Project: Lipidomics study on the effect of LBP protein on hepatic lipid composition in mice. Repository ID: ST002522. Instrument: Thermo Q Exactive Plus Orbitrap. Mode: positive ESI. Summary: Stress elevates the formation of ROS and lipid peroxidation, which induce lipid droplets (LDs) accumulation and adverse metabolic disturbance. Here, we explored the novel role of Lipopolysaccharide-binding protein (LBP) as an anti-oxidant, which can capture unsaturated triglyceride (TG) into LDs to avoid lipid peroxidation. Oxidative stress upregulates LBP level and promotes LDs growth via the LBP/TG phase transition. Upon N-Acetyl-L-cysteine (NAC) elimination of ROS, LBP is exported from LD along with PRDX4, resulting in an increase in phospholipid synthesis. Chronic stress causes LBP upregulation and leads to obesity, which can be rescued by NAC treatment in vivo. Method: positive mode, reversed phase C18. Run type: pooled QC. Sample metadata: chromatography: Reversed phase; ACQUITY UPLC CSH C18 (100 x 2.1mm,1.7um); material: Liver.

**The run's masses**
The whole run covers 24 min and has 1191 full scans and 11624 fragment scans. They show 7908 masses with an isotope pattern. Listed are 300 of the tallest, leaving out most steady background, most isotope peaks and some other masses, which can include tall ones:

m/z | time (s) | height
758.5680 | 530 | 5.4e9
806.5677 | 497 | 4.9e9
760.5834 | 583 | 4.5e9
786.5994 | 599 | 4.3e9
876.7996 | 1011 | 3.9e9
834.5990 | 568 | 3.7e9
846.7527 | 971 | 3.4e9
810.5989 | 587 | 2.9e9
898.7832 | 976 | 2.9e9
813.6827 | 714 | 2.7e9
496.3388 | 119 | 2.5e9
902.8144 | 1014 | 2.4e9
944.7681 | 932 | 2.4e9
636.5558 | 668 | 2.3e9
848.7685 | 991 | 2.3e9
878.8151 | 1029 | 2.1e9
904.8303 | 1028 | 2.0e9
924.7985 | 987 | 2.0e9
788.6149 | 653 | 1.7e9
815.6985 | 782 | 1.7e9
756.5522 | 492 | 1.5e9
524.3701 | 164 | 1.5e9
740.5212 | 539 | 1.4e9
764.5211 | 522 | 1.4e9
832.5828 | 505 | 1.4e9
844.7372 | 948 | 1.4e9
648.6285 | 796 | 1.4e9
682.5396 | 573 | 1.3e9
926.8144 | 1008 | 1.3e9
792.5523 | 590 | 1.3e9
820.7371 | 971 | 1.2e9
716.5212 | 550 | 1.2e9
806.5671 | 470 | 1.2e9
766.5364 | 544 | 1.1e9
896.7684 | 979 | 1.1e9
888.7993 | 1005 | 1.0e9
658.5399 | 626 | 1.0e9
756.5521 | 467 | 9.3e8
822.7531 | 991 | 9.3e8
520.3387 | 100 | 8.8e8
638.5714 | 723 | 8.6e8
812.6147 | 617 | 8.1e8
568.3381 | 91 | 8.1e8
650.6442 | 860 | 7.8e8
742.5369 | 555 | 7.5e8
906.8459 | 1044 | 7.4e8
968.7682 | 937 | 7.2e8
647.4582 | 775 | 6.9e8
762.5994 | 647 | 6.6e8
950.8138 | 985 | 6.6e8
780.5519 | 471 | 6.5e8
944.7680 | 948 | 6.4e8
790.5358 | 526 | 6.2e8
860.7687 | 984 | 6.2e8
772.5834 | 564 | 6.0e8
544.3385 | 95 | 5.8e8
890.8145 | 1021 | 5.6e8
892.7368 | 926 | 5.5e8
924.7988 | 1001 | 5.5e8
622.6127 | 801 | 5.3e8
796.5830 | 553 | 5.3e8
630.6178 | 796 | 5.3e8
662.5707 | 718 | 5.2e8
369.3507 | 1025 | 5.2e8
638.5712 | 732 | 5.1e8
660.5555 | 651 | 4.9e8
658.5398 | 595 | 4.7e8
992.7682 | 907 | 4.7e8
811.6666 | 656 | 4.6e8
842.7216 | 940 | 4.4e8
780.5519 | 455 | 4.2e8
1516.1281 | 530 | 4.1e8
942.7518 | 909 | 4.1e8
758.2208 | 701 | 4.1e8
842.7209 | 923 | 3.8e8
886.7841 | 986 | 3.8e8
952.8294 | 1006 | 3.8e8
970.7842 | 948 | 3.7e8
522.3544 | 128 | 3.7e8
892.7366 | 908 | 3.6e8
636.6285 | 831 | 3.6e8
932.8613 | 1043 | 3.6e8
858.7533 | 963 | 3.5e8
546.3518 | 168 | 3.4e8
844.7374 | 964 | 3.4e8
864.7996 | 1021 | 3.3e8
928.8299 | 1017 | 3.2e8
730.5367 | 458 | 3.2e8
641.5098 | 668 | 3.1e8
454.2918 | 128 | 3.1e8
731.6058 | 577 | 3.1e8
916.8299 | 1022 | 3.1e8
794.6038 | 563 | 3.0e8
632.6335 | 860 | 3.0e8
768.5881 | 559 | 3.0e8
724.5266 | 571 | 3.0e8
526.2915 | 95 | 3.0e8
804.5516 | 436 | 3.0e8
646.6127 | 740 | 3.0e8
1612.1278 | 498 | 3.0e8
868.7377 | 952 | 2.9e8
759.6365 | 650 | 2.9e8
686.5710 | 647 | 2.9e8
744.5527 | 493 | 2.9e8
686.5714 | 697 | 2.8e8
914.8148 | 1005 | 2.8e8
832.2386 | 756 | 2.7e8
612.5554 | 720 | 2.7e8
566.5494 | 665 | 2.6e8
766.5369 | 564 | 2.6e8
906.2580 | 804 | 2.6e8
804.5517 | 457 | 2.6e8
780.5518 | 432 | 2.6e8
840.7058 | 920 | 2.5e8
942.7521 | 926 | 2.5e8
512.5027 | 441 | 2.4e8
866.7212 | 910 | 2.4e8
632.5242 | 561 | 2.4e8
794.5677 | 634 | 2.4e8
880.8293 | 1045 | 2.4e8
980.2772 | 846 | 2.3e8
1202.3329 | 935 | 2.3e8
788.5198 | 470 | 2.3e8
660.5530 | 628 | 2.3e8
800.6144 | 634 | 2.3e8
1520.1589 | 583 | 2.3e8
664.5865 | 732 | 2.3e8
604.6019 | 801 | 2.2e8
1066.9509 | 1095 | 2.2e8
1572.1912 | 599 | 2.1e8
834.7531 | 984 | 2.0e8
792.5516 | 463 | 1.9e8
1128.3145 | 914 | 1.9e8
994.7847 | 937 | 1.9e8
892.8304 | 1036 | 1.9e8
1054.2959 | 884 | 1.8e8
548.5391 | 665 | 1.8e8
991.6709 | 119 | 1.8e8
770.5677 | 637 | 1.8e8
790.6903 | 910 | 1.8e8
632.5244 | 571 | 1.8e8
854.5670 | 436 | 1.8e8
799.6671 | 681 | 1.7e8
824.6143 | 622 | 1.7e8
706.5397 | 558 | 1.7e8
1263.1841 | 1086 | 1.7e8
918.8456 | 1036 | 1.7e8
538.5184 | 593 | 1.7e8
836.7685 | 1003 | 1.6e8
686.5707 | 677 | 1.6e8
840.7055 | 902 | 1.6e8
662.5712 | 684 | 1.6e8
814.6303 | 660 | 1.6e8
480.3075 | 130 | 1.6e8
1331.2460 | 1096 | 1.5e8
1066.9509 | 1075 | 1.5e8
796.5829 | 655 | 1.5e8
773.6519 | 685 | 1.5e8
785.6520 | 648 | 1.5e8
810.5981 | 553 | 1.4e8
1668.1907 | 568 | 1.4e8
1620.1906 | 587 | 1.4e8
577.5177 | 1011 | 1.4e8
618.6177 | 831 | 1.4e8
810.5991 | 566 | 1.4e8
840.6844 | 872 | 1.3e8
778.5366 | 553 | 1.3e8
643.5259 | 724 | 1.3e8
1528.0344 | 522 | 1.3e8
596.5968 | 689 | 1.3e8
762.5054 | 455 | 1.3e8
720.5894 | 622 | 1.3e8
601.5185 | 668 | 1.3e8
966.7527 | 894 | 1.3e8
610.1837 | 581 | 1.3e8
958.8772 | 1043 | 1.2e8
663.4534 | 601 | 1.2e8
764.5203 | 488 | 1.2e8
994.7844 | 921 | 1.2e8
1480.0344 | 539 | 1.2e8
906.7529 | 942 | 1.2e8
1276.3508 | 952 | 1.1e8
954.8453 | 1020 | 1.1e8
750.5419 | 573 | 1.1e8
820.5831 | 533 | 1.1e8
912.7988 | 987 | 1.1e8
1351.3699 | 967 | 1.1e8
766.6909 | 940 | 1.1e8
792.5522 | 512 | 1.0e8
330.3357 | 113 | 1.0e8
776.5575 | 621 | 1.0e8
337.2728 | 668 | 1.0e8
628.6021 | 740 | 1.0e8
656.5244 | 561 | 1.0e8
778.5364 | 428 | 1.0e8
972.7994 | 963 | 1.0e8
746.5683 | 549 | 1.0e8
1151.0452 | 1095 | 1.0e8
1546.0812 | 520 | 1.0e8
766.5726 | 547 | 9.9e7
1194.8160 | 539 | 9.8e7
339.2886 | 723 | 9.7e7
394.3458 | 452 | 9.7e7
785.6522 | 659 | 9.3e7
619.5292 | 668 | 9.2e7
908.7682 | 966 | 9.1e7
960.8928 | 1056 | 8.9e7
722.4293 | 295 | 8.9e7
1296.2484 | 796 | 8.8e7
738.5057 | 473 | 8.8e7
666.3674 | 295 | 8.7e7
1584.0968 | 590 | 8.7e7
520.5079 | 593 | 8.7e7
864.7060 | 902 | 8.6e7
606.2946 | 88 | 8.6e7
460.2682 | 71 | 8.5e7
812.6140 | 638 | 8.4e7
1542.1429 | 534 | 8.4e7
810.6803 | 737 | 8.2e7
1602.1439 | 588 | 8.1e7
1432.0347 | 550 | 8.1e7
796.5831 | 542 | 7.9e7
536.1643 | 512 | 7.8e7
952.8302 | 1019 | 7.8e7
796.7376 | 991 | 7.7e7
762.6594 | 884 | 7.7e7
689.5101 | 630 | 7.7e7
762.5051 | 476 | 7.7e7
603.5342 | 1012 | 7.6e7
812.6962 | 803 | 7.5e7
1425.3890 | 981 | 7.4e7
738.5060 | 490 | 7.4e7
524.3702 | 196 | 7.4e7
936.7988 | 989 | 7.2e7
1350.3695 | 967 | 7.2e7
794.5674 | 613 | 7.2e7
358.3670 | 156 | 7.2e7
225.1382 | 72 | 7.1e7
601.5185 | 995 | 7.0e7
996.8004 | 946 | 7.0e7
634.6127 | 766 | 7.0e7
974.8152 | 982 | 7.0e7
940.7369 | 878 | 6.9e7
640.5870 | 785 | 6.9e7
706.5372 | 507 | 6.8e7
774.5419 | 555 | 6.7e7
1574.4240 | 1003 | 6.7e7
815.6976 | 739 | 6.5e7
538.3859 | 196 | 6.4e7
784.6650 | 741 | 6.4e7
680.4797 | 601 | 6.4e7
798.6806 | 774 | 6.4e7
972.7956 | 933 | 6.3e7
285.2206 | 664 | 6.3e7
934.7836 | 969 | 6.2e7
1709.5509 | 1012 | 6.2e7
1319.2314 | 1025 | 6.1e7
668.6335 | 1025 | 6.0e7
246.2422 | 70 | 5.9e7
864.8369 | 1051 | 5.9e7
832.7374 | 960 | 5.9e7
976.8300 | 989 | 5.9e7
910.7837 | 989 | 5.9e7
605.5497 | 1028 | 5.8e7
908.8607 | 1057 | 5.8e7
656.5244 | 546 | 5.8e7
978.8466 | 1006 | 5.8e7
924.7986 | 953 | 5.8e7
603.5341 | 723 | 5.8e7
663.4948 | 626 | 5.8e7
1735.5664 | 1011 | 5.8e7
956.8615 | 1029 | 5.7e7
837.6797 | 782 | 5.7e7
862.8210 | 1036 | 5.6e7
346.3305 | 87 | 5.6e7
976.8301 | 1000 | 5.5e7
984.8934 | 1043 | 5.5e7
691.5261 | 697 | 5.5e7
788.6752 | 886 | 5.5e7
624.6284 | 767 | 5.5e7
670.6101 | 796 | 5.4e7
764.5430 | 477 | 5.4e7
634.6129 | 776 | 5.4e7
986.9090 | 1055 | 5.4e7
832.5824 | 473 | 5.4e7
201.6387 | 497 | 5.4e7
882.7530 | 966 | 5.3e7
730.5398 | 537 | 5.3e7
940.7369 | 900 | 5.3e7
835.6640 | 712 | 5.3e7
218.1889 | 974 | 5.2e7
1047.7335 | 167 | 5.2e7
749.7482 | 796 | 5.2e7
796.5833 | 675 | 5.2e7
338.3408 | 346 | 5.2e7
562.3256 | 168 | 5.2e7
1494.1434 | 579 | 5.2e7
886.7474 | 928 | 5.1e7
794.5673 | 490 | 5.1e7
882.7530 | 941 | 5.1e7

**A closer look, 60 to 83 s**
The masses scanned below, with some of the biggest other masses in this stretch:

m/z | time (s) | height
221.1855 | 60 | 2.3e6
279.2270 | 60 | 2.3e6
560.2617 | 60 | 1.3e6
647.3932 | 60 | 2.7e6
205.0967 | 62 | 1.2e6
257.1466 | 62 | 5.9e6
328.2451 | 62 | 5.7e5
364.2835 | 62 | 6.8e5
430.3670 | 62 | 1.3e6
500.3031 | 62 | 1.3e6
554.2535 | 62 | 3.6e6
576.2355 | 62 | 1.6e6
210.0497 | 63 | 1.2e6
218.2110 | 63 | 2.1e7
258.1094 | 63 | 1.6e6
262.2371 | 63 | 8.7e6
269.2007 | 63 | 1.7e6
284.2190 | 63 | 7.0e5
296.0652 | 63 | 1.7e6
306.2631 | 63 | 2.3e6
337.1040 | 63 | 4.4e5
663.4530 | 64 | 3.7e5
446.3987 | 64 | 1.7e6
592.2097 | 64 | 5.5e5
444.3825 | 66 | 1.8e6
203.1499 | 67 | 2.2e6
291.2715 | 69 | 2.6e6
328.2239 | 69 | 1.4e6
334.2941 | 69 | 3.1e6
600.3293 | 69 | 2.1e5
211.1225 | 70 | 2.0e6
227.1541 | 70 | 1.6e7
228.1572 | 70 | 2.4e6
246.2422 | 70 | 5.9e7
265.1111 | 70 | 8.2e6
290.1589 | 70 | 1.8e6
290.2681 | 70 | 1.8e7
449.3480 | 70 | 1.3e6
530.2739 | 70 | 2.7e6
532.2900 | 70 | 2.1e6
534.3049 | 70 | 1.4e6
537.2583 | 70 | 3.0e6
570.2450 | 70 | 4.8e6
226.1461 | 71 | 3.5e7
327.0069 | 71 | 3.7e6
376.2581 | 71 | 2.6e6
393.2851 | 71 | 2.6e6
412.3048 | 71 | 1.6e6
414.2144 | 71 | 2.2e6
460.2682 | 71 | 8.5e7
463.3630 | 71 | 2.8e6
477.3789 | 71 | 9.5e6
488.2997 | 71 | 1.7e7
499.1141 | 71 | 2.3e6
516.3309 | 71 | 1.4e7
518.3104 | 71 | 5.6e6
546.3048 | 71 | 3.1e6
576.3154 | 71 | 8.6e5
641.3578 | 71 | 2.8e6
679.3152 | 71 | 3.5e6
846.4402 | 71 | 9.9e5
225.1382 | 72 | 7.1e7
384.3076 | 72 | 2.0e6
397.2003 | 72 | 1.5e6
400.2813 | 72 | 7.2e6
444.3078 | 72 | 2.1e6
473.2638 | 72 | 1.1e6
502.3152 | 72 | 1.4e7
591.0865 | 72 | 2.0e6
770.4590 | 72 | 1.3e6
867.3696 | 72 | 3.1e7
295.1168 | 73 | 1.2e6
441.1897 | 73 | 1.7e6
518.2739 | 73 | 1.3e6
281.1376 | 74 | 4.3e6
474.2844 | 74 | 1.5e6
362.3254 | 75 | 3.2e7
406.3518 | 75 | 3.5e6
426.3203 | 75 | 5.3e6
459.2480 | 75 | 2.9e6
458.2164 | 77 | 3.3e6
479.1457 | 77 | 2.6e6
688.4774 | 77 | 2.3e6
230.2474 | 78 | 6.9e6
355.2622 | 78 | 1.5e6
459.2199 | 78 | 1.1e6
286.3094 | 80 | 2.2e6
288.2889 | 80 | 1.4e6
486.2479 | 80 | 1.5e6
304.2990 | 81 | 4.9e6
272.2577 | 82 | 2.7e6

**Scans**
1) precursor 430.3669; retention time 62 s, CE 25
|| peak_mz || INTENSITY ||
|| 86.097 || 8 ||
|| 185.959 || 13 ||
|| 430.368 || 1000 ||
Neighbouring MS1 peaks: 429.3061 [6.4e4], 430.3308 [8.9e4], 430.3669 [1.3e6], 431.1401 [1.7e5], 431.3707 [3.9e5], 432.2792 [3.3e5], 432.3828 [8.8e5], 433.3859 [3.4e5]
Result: Ion formula probably C28H48NO2+. This ion alone may not settle the call.

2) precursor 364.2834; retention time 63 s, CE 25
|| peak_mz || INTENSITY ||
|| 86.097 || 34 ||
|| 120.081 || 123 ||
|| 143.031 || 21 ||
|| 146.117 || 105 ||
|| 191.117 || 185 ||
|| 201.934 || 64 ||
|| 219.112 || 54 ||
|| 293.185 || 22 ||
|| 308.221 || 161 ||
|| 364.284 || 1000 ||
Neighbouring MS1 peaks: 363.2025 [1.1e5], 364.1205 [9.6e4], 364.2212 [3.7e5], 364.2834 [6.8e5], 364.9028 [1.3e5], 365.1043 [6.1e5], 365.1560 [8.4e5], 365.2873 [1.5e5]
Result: Mass differences fit C4H8 to 308.221. Low-mass fragments fit 120.081 C8H10N+, 86.097 C5H12N+. Often a marker: 120.081 (phenylalanine immonium), 86.097 (leucine or isoleucine immonium); isomers are possible. No formula scored well. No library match.

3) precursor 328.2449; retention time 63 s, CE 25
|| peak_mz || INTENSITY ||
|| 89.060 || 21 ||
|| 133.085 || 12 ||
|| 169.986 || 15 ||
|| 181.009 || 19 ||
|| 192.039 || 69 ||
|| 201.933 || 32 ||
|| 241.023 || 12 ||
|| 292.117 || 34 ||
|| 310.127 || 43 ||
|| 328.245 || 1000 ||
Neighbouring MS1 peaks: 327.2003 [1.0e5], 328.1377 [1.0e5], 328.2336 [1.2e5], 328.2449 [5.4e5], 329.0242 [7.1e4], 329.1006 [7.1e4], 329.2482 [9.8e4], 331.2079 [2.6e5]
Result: Ion formula probably C16H35NNaO4+. This ion alone may not settle the call.

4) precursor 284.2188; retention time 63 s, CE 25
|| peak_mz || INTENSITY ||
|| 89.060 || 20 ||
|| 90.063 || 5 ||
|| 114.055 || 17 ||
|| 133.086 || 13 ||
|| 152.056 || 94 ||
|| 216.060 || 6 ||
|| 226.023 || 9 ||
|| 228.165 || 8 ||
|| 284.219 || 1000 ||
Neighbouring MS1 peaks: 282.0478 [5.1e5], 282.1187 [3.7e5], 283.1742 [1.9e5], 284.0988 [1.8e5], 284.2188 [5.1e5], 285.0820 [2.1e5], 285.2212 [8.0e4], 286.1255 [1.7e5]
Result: Ion formula C14H31NNaO3+; adduct and structure open. This ion alone may not settle the call.

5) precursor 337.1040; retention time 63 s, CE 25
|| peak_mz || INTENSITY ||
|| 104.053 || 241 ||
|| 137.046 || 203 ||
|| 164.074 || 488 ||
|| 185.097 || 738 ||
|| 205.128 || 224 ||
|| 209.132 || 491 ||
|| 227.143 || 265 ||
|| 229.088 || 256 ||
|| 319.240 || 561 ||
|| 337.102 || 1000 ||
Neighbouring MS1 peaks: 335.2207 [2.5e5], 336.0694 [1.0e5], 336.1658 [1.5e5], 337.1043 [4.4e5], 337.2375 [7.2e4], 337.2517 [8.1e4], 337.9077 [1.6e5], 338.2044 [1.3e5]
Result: Low-mass fragments fit 137.046 C5H5N4O+. No formula scored well. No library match.

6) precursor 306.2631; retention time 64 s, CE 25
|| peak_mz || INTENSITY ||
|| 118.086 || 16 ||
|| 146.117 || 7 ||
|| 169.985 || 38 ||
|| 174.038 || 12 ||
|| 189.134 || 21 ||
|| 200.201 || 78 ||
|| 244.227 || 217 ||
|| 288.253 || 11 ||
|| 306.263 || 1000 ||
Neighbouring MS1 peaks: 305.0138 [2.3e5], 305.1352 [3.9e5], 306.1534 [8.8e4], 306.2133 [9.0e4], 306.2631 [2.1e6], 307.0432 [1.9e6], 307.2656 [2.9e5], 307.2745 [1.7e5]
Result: [M+H]+ of C16H35NO4; best candidate, uncertain: 2-[2-[2-(2-hydroxyethoxy)ethyl-octylamino]ethoxy]ethanol, CCCCCCCCN(CCOCCO)CCOCCO. (p = 0.64).
Ranked candidates for C16H35NO4 [M+H]+: 2-[2-[2-(2-hydroxyethoxy)ethyl-octylamino]ethoxy]ethanol, CCCCCCCCN(CCOCCO)CCOCCO, p=0.64 | something else, p=0.36
Peak assignments: m/z 118.086 C5H12NO2+ (C11H24O2 lost) | m/z 200.201 C12H26NO+ (C4H10O3 lost) | m/z 244.227 C14H30NO2+ (C2H6O2 lost) | m/z 288.253 C16H34NO3+ (H2O lost) | m/z 306.263 C16H36NO4+ precursor

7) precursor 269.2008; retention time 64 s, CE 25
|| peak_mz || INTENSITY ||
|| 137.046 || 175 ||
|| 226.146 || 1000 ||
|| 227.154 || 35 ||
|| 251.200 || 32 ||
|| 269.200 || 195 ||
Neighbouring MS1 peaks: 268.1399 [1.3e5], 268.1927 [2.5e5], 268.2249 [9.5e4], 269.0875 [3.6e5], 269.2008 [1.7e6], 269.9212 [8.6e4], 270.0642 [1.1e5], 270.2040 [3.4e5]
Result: [M+H]+ of C18H24N2; best candidate, uncertain: N-propan-2-yl-4-[4-(propan-2-ylamino)phenyl]aniline, CC(C)Nc1ccc(-c2ccc(NC(C)C)cc2)cc1. (p = 0.57).
Ranked candidates for C18H24N2 [M+H]+: N-propan-2-yl-4-[4-(propan-2-ylamino)phenyl]aniline, CC(C)Nc1ccc(-c2ccc(NC(C)C)cc2)cc1, p=0.57 | something else, p=0.43
Peak assignments: m/z 226.146 C15H18N2+• | m/z 269.200 C18H25N2+ precursor

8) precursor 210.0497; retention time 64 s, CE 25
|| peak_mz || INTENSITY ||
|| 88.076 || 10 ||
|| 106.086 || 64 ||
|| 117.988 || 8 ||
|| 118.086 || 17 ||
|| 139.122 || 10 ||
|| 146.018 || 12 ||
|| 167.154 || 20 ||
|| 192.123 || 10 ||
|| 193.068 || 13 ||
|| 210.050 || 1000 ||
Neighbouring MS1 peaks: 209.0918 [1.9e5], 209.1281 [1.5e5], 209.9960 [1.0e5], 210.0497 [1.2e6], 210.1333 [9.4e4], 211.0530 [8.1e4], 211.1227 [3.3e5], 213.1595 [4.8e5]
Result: No formula scored well. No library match.

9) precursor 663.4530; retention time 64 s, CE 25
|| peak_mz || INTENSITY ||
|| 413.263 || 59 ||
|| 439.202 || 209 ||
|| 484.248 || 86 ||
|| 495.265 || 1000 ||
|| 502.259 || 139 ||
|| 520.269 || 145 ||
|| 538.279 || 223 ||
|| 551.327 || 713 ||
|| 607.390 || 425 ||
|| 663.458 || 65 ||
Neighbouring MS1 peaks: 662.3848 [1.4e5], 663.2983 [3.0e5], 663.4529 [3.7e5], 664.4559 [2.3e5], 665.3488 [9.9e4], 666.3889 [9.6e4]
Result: Ion formula probably C42H64O4P+. The call may need more than this one scan. (p = 0.84).
Ranked candidates for C42H63O4P [M+H]+: Tris(2,4-di-tert-butylphenyl)phosphate, CC(C)(C)c1ccc(OP(=O)(Oc2ccc(C(C)(C)C)cc2C(C)(C)C)Oc2ccc(C(C)(C)C)cc2C(C)(C)C)c(C(C)(C)C)c1, p=0.28 | tris(3,5-ditert-butylphenyl) phosphate, CC(C)(C)c1cc(OP(=O)(Oc2cc(C(C)(C)C)cc(C(C)(C)C)c2)Oc2cc(C(C)(C)C)cc(C(C)(C)C)c2)cc(C(C)(C)C)c1, p=0.06 | tris(2,5-ditert-butylphenyl) phosphate, CC(C)(C)c1ccc(C(C)(C)C)c(OP(=O)(Oc2cc(C(C)(C)C)ccc2C(C)(C)C)Oc2cc(C(C)(C)C)ccc2C(C)(C)C)c1, p=0.04 | tris(3,4-ditert-butylphenyl) phosphate, CC(C)(C)c1ccc(OP(=O)(Oc2ccc(C(C)(C)C)c(C(C)(C)C)c2)Oc2ccc(C(C)(C)C)c(C(C)(C)C)c2)cc1C(C)(C)C, p=0.04 | tris(2,3-ditert-butylphenyl) phosphate, CC(C)(C)c1cccc(OP(=O)(Oc2cccc(C(C)(C)C)c2C(C)(C)C)Oc2cccc(C(C)(C)C)c2C(C)(C)C)c1C(C)(C)C, p=0.03 | something else, p=0.55
Peak assignments: m/z 495.265 C30H40O4P+ (C12H24 lost) | m/z 551.327 C34H48O4P+ (C8H16 lost) | m/z 607.390 C38H56O4P+ (C4H8 lost) | m/z 663.458 C42H64O4P+ precursor

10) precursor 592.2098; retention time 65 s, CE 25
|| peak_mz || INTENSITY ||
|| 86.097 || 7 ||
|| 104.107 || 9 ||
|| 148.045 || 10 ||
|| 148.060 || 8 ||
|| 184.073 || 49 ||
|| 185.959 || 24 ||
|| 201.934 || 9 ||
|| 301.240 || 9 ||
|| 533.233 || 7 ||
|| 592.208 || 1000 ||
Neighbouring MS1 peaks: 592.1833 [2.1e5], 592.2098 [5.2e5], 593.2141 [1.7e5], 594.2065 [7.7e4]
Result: Low-mass fragments fit 104.107 C5H14NO+, 86.097 C5H12N+. Often a marker: 104.107 (choline); isomers are possible. No formula scored well. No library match.

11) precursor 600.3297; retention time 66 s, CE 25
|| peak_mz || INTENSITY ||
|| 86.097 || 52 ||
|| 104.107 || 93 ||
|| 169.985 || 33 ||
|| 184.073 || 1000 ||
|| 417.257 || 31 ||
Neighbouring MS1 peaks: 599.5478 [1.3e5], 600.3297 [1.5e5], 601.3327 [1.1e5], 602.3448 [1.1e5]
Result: Probably PC 22:5;O, C30H50NO9P, as [M+H]+. (p = 0.78).
Peak assignments: m/z 86.097 C5H12N+ | m/z 104.107 C5H14NO+ | m/z 184.073 C5H15NO4P+

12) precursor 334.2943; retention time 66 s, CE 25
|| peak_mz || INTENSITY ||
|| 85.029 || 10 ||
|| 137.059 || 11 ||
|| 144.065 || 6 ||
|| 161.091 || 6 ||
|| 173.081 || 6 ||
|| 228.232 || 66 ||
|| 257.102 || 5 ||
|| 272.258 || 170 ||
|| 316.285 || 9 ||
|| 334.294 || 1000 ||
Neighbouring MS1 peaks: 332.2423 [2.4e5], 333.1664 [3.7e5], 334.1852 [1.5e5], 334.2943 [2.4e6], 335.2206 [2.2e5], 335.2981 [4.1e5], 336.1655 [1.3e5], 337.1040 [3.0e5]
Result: Likely 2-[2-[decyl-[2-(2-hydroxyethoxy)ethyl]amino]ethoxy]ethanol, CCCCCCCCCCN(CCOCCO)CCOCCO or a close isomer (C18H39NO4, [M+H]+). (p = 0.71). Class: Organonitrogen compounds.
Peak assignments: m/z 85.029 C4H5O2+ | m/z 228.232 C14H30NO+ (C4H10O3 lost) | m/z 272.258 C16H34NO2+ (C2H6O2 lost) | m/z 316.285 C18H38NO3+ (H2O lost) | m/z 334.294 C18H40NO4+ precursor

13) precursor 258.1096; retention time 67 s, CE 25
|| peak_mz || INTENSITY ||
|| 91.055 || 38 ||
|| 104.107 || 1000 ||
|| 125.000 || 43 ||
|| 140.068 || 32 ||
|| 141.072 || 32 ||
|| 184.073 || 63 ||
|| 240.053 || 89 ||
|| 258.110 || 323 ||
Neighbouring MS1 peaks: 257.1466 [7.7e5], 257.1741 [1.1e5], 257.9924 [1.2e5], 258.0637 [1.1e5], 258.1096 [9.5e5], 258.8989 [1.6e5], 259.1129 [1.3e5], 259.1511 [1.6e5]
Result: Formula candidates: C8H21NO6P+ 0.65. Assuming C8H21NO6P+: fragments: 184.073 C5H15NO4P+, 125.000 C2H6O4P+, 104.107 C5H14NO+. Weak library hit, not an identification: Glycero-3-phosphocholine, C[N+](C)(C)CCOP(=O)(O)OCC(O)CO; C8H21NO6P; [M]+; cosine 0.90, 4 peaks.

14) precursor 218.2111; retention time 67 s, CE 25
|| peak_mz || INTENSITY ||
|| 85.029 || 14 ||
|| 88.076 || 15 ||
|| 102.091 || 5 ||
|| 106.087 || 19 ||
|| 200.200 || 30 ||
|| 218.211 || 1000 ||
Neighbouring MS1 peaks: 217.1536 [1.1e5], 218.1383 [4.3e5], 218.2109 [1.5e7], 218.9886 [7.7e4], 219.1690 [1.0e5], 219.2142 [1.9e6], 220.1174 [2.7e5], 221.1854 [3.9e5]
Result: Ion formula C12H28NO2+; adduct and structure open.

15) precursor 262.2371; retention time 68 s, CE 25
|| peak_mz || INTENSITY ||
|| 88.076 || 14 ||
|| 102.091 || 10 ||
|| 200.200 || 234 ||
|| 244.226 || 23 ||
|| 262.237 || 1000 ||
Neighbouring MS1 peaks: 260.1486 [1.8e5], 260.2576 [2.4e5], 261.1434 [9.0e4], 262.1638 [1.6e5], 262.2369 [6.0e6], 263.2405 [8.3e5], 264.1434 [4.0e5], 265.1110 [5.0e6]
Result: [M+H]+ of C14H31NO3; best candidate, uncertain: 2-[2-(2-hydroxyethoxy)ethyl-octylamino]ethanol, CCCCCCCCN(CCO)CCOCCO. (p = 0.69). Class: Organonitrogen compounds.
Ranked candidates for C14H31NO3 [M+H]+: 2-[2-(2-hydroxyethoxy)ethyl-octylamino]ethanol, CCCCCCCCN(CCO)CCOCCO, p=0.69 | something else, p=0.31
Peak assignments: m/z 88.076 C4H10NO+ (C10H22O2 lost) | m/z 102.091 C5H12NO+ (C9H20O2 lost) | m/z 200.200 C12H26NO+ (C2H6O2 lost) | m/z 262.237 C14H32NO3+ precursor

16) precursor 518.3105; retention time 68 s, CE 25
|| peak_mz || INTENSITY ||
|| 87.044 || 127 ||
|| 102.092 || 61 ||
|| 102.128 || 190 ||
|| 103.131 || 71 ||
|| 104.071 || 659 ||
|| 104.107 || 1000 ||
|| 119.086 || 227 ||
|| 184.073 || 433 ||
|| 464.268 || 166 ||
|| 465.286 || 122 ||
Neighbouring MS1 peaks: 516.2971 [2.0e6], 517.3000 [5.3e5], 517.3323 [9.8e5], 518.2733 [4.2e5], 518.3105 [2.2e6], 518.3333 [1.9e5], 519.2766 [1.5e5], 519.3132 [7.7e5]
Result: Low-mass fragments fit 119.086 C9H11+, 104.107 C5H14NO+, 104.071 C4H10NO2+, 102.128 C6H16N+, 102.092 C5H12NO+, 87.044 C4H7O2+. Often a marker: 104.107 (choline); isomers are possible. No formula scored well. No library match.

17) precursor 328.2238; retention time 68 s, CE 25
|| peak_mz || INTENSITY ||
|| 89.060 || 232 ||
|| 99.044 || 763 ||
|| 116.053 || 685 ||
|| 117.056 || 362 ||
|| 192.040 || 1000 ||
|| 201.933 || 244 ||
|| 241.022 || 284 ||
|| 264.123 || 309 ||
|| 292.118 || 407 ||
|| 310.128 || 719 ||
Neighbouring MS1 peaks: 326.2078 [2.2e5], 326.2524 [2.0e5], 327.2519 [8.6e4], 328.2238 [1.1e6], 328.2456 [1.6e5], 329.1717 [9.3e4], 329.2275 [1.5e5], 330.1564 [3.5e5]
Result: Ion formula C16H35KNO3+; adduct and structure open. This ion alone may not settle the call.

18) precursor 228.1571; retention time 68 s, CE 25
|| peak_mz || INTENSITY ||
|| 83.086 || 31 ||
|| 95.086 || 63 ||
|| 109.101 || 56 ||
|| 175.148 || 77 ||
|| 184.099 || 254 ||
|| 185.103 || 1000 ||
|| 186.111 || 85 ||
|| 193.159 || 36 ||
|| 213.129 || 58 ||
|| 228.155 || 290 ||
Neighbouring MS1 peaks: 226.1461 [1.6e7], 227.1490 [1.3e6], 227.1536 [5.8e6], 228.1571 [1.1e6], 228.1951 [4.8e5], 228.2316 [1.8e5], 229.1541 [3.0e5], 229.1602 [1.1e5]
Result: No formula scored well. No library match.

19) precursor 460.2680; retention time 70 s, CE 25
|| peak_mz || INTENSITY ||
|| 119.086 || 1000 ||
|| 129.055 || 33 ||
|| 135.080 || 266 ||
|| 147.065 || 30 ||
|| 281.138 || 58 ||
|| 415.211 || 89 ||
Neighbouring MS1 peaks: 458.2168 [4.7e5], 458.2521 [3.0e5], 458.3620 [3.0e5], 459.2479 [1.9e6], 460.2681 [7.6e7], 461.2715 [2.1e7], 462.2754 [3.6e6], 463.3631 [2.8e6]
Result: Formula candidates: C26H38NO6+ 0.88. Assuming C26H38NO6+: assigned ions: 415.211 C24H31O6+, 135.080 C9H11O+, 119.086 C9H11+. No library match.

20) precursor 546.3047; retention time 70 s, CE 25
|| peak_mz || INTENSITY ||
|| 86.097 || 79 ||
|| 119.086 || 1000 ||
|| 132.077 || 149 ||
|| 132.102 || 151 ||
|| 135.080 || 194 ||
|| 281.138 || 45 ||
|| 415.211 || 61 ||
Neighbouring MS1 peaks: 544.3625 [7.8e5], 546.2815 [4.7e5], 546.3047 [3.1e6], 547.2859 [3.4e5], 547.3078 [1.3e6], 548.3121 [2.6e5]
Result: Low-mass fragments fit 119.086 C9H11+, 86.097 C5H12N+. No formula scored well. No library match.

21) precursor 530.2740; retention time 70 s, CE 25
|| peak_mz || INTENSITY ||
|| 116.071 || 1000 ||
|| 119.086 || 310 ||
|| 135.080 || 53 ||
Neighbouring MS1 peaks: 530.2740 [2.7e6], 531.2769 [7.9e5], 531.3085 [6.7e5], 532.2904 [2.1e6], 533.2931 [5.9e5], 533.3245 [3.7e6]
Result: Low-mass fragments fit 119.086 C9H11+, 116.071 C5H10NO2+. No formula scored well. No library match.

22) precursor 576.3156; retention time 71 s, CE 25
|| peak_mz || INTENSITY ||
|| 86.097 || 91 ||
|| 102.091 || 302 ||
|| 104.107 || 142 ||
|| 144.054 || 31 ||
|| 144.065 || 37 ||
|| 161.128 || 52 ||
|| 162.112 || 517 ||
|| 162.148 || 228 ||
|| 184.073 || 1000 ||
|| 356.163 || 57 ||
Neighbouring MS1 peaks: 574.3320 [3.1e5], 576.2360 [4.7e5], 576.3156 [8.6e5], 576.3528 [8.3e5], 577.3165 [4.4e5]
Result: Low-mass fragments fit 104.107 C5H14NO+, 102.091 C5H12NO+, 86.097 C5H12N+. No formula scored well. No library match. The spectrum may be mixed.

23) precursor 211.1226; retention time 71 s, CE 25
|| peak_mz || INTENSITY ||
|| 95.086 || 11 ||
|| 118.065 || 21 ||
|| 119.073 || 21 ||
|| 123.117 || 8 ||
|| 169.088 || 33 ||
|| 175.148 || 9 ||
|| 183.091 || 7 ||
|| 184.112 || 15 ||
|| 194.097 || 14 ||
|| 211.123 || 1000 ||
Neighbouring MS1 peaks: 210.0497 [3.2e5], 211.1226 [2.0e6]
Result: Ion C14H15N2+, likely [M+H]+ of C14H14N2; structure open. (p = 0.82).
Ranked candidates for C14H14N2 [M+H]+: 4-[(E)-2-(4-aminophenyl)ethenyl]aniline, Nc1ccc(C=Cc2ccc(N)cc2)cc1, p=0.16 | 4-(ethylideneamino)-N-phenylaniline, CC=Nc1ccc(Nc2ccccc2)cc1, p=0.05 | something else, p=0.79
Peak assignments: m/z 95.086 C7H11+ (C7H4N2 lost) | m/z 118.065 C8H8N+ (C6H7N lost) | m/z 119.073 C8H9N+• | m/z 183.091 C12H11N2+ (C2H4 lost) | m/z 184.112 C13H14N+ (HCN lost) | m/z 194.097 C14H12N+ (NH3 lost) | m/z 211.123 C14H15N2+ precursor

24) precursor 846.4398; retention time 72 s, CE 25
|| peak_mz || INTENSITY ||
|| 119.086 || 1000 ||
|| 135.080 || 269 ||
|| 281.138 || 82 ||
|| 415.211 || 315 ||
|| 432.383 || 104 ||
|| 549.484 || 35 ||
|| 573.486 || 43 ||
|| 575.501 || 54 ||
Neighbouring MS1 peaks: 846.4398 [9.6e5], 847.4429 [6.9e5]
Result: Ion formula probably C48H64NO12+. This ion alone may not settle the call. (p = 0.71).
Peak assignments: m/z 119.086 C9H11+ | m/z 135.080 C9H11O+ | m/z 281.138 C15H21O5+ | m/z 432.383 C28H50NO2+

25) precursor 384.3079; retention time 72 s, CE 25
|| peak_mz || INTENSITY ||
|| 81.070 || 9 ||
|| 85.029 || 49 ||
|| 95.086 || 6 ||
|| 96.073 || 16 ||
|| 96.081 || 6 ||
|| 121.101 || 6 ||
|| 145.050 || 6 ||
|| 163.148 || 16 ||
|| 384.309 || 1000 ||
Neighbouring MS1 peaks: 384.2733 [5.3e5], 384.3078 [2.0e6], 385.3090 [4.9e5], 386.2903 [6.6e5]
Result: Ion C20H43NNaO4+, likely [M+Na]+ of C20H43NO4; structure open. (p = 0.81). Class: Organonitrogen compounds. This ion alone may not settle the call.
Peak assignments: m/z 81.070 C6H9+ | m/z 85.029 C4H5O2+ | m/z 95.086 C7H11+ | m/z 96.081 C6H10N+ | m/z 121.101 C9H13+ | m/z 163.148 C12H19+ | m/z 384.309 C20H43NNaO4+ precursor

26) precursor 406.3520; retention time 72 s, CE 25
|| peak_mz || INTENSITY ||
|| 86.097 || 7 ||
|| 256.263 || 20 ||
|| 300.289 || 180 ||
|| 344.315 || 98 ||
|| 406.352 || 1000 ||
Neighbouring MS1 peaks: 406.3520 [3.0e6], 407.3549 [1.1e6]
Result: Ion formula C22H48NO5+; adduct and structure open.

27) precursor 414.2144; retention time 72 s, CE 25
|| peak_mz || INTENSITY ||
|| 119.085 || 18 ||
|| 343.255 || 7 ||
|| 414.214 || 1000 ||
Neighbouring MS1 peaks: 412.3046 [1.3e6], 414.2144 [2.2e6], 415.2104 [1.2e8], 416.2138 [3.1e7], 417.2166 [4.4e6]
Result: Likely CC(C)(C)C(=O)Nc1cc(NC(=O)C(C)(C)C)cc(NC(=O)C(C)(C)C)c1 (C21H33N3O3, [M+K]+). This ion alone may not settle the call. (p = 0.71).
Peak assignments: m/z 119.085 C9H11+ | m/z 414.214 C21H33KN3O3+ precursor

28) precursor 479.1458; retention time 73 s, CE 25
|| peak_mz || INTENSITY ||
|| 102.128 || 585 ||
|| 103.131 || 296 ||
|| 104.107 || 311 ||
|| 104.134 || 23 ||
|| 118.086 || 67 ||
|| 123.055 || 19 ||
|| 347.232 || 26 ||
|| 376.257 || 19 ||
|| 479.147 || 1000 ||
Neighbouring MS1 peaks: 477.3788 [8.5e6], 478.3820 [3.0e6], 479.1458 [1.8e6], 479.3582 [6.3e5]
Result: Ion formula probably C25H28KO7+. This ion alone may not settle the call. Some main peaks are unassigned, so the spectrum may be mixed.

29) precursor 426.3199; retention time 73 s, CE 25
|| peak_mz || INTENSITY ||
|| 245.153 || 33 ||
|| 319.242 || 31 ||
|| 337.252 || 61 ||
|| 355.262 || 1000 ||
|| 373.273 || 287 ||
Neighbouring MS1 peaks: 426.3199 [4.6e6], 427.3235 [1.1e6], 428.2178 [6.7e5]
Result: [M+NH4]+ of C24H40O5; best candidate, uncertain: cholic acid, CC(CCC(=O)O)C1CCC2C3C(O)CC4CC(O)CCC4(C)C3CC(O)C12C.

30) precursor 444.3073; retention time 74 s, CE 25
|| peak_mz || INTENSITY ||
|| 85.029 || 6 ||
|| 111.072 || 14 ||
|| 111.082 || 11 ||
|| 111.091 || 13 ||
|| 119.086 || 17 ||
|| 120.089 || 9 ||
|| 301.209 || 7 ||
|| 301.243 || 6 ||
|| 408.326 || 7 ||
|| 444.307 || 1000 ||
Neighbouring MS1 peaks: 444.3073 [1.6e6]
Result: Ion formula C22H47KNO5+; adduct and structure open. This ion alone may not settle the call.

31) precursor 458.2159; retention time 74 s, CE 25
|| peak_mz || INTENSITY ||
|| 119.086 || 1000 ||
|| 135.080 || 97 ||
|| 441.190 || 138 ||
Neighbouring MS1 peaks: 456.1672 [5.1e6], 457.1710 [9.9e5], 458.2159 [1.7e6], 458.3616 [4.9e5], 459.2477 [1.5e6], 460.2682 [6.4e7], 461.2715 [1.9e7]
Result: Appears at about the same time as scan 28, and the two masses fit one molecule, C25H28O7, as [M+K]+ there and [M+NH4]+ here. That would make the ion C25H32NO7+.
Peak assignments: m/z 119.086 C9H11+ | m/z 135.080 C9H11O+ | m/z 441.190 C25H29O7+ (NH3 lost)

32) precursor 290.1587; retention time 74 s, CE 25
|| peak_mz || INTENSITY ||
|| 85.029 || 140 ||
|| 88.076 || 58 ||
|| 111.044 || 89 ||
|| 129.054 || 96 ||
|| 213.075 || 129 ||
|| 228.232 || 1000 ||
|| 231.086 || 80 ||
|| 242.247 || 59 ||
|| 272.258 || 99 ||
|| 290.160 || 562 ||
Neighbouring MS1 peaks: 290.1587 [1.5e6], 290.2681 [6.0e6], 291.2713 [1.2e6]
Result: Ion formula C13H24NO6+; adduct and structure open. The spectrum may be mixed.

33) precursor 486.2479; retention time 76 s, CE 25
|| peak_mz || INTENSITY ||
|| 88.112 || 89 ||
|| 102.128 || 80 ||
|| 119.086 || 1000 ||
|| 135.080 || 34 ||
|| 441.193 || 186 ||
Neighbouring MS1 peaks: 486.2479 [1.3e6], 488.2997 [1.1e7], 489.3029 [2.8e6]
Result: Mass differences fit C2H7N to 441.193. Formula candidates: C27H36NO7+ 0.83. Assuming C27H36NO7+: assigned product ions: 441.193 C25H29O7+, 119.086 C9H11+. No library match.

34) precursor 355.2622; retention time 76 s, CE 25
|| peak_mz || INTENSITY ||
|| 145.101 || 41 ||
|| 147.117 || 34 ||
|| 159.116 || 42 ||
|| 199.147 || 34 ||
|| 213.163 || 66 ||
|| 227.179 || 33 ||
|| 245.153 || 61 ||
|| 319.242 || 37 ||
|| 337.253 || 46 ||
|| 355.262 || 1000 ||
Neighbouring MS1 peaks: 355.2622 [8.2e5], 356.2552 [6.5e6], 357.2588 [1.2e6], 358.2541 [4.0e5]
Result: Ion C24H35O2+, likely [M+H-2H2O]+ of C24H38O4; structure open. (p = 0.86). Class: Steroids and steroid derivatives.
Ranked candidates for C24H38O4 [M+H-2H2O]+: Apocholic acid, CC(CCC(=O)O)C1CCC2=C3CCC4CC(O)CCC4(C)C3CC(O)C21C, p=0.14 | CC(CCC(=O)O)C1CCC2C3C(O)CC4CCC=CC4(C)C3CC(O)C12C, p=0.08 | something else, p=0.78
Peak assignments: m/z 145.101 C11H13+ | m/z 147.117 C11H15+ | m/z 159.116 C12H15+ (C12H20O2 lost) | m/z 245.153 C16H21O2+ (C8H14 lost) | m/z 319.242 C24H31+ (2 H2O lost) | m/z 337.253 C24H33O+ (H2O lost) | m/z 355.262 C24H35O2+ precursor

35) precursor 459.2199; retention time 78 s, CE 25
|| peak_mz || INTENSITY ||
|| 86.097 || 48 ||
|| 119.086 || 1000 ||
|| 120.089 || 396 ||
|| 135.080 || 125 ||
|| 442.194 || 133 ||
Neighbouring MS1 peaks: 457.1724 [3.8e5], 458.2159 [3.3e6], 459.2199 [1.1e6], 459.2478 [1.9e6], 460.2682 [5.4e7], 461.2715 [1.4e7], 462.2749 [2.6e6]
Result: Ion formula probably C25H32NO7+. What was isolated is the M+1 isotope of that ion. (p = 0.73) The spectrum may be mixed.

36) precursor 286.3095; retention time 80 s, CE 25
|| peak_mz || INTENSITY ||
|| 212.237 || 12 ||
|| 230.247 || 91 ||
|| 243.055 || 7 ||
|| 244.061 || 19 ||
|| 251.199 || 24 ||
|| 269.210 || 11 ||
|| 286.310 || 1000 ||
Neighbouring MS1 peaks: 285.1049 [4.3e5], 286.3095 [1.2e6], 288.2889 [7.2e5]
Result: Ion formula probably C18H40NO+. (p = 0.65).
Peak assignments: m/z 212.237 C14H30N+ (C4H10O lost) | m/z 230.247 C14H32NO+ (C4H8 lost) | m/z 286.310 C18H40NO+ precursor

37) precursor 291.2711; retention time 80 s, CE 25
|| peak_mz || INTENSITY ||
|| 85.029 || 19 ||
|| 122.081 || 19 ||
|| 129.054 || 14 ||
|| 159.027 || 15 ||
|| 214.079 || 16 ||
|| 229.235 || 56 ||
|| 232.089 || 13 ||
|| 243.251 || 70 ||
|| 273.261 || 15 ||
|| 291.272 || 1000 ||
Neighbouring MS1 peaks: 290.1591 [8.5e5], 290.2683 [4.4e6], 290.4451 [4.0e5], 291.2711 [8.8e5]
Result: Ion formula probably C16H36NO3+. What was isolated is the M+1 isotope of that ion.

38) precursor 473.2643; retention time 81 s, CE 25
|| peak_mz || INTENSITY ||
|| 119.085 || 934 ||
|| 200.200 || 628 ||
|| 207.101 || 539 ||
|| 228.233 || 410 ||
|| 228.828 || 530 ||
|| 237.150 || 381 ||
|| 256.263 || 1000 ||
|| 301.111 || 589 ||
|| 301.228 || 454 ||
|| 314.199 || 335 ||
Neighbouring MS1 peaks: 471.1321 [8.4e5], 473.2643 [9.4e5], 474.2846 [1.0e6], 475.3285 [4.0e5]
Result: Ion formula probably C26H37N2O6+. This ion alone may not settle the call.

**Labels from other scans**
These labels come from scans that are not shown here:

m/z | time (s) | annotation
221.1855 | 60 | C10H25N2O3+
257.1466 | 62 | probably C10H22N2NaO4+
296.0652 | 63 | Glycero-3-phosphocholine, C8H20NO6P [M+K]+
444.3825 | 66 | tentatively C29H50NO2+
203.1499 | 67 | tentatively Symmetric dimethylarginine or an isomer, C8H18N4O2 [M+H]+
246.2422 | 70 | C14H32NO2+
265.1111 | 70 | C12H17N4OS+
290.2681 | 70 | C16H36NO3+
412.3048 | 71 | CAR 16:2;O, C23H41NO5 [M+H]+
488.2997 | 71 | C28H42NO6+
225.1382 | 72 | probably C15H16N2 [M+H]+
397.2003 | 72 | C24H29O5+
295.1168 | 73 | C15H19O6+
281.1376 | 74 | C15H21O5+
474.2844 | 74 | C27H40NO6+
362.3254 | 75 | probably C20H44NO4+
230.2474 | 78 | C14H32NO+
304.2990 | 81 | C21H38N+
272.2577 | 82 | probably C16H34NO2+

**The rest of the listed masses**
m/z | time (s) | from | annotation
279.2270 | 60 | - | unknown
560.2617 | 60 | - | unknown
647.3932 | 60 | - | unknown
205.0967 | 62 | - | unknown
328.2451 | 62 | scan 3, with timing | probably [M+Na]+ of the molecule that gives 306.2631 (C16H35NO4), usually a lab contaminant
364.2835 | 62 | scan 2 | unknown
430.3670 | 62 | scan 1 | tentatively C28H48NO2+
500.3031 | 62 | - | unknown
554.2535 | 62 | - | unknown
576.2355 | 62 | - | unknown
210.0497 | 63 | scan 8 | unknown
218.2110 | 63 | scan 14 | probably C12H28NO2+
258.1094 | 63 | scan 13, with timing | probably [M+H]+ of the molecule that gives 296.0652 (Glycero-3-phosphocholine)
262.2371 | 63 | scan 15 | tentatively 2-[2-(2-hydroxyethoxy)ethyl-octylamino]ethanol, C14H31NO3 [M+H]+, usually a lab contaminant
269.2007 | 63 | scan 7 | tentatively N-propan-2-yl-4-[4-(propan-2-ylamino)phenyl]aniline, C18H24N2 [M+H]+
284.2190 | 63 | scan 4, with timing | probably [M+Na]+ of the molecule that gives 262.2371 (C14H31NO3), usually a lab contaminant
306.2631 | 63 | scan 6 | tentatively 2-[2-[2-(2-hydroxyethoxy)ethyl-octylamino]ethoxy]ethanol, C16H35NO4 [M+H]+, usually a lab contaminant
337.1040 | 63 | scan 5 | unknown
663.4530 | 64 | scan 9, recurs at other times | tentatively C42H64O4P+ (perhaps background, or a peak's tail)
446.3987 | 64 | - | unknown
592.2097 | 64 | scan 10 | unknown
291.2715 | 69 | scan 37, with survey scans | probably an isotope peak of 290.2681
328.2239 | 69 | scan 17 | probably C16H35KNO3+
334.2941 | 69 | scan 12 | likely 2-[2-[decyl-[2-(2-hydroxyethoxy)ethyl]amino]ethoxy]ethanol or an isomer, C18H39NO4 [M+H]+, usually a lab contaminant
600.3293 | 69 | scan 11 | likely PC 22:5;O, C30H50NO9P [M+H]+
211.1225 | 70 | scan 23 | probably C14H14N2 [M+H]+
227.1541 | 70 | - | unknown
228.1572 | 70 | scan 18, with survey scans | probably an isotope peak of 227.1541
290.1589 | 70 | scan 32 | probably C13H24NO6+ (the spectrum may be mixed)
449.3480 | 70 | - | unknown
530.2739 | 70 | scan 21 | unknown
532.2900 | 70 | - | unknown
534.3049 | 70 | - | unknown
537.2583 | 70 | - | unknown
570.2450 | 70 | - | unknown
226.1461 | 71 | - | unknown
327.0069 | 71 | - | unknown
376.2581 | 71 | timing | probably [M+H]+ of the molecule that gives 414.2144 (C21H33N3O3), usually a lab contaminant
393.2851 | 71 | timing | probably [M+NH4]+ of the molecule that gives 414.2144 (C21H33N3O3), usually a lab contaminant
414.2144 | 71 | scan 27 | likely CC(C)(C)C(=O)Nc1cc(NC(=O)C(C)(C)C)cc(NC(=O)C(C)(C)C)c1, C21H33N3O3 [M+K]+, usually a lab contaminant
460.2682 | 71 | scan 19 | unknown
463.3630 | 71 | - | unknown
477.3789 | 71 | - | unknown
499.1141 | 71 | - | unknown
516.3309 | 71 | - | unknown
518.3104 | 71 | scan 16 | unknown
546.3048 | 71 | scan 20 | unknown
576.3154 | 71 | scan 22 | unknown
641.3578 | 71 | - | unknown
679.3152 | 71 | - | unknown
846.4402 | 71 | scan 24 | tentatively C48H64NO12+
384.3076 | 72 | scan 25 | probably C20H43NO4 [M+Na]+
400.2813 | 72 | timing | probably [M+K]+ of the molecule that gives 384.3076 (C20H43NO4)
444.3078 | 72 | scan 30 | probably C22H47KNO5+
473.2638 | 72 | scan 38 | tentatively C26H37N2O6+
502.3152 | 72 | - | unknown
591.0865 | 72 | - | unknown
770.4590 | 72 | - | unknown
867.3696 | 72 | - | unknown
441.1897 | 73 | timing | probably [M+H]+ of the molecule that gives 479.1457 (tentatively C25H28O7)
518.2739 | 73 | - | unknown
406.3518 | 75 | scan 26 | probably C22H48NO5+
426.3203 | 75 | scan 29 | tentatively cholic acid, C24H40O5 [M+NH4]+
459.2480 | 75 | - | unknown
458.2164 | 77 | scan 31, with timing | probably [M+NH4]+ of the molecule that gives 479.1457 (tentatively C25H28O7)
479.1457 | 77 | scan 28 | tentatively C25H28KO7+ (the spectrum may be mixed), which with 441.1897 and 458.2164 fits [M+K]+ of C25H28O7
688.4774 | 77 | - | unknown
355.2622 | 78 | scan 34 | probably C24H38O4 [M+H-2H2O]+
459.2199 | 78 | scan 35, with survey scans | probably an isotope peak of 458.2164
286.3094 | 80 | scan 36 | tentatively C18H40NO+
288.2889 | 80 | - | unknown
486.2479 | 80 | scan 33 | unknown

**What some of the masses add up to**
- At 63 s, 2 masses probably come from one molecule, Glycero-3-phosphocholine (C8H20NO6P): 296.0652 [M+K]+ and 258.1094 [M+H]+.
- At 63 s, 2 masses probably come from one molecule, tentatively 2-[2-(2-hydroxyethoxy)ethyl-octylamino]ethanol (C14H31NO3), usually a lab contaminant: 262.2371 [M+H]+ and 284.2190 [M+Na]+.
- At 63 s, 2 masses probably come from one molecule, tentatively 2-[2-[2-(2-hydroxyethoxy)ethyl-octylamino]ethoxy]ethanol (C16H35NO4), usually a lab contaminant: 306.2631 [M+H]+ and 328.2451 [M+Na]+.
- At 71 s, 3 masses probably come from one molecule, likely CC(C)(C)C(=O)Nc1cc(NC(=O)C(C)(C)C)cc(NC(=O)C(C)(C)C)c1 (C21H33N3O3), usually a lab contaminant: 414.2144 [M+K]+, 376.2581 [M+H]+ and 393.2851 [M+NH4]+.
- At 72 s, 2 masses probably come from one molecule, C20H43NO4: 384.3076 [M+Na]+ and 400.2813 [M+K]+.
- At 77 s, 3 masses probably come from one molecule, C25H28O7: 479.1457 [M+K]+, 441.1897 [M+H]+ and 458.2164 [M+NH4]+.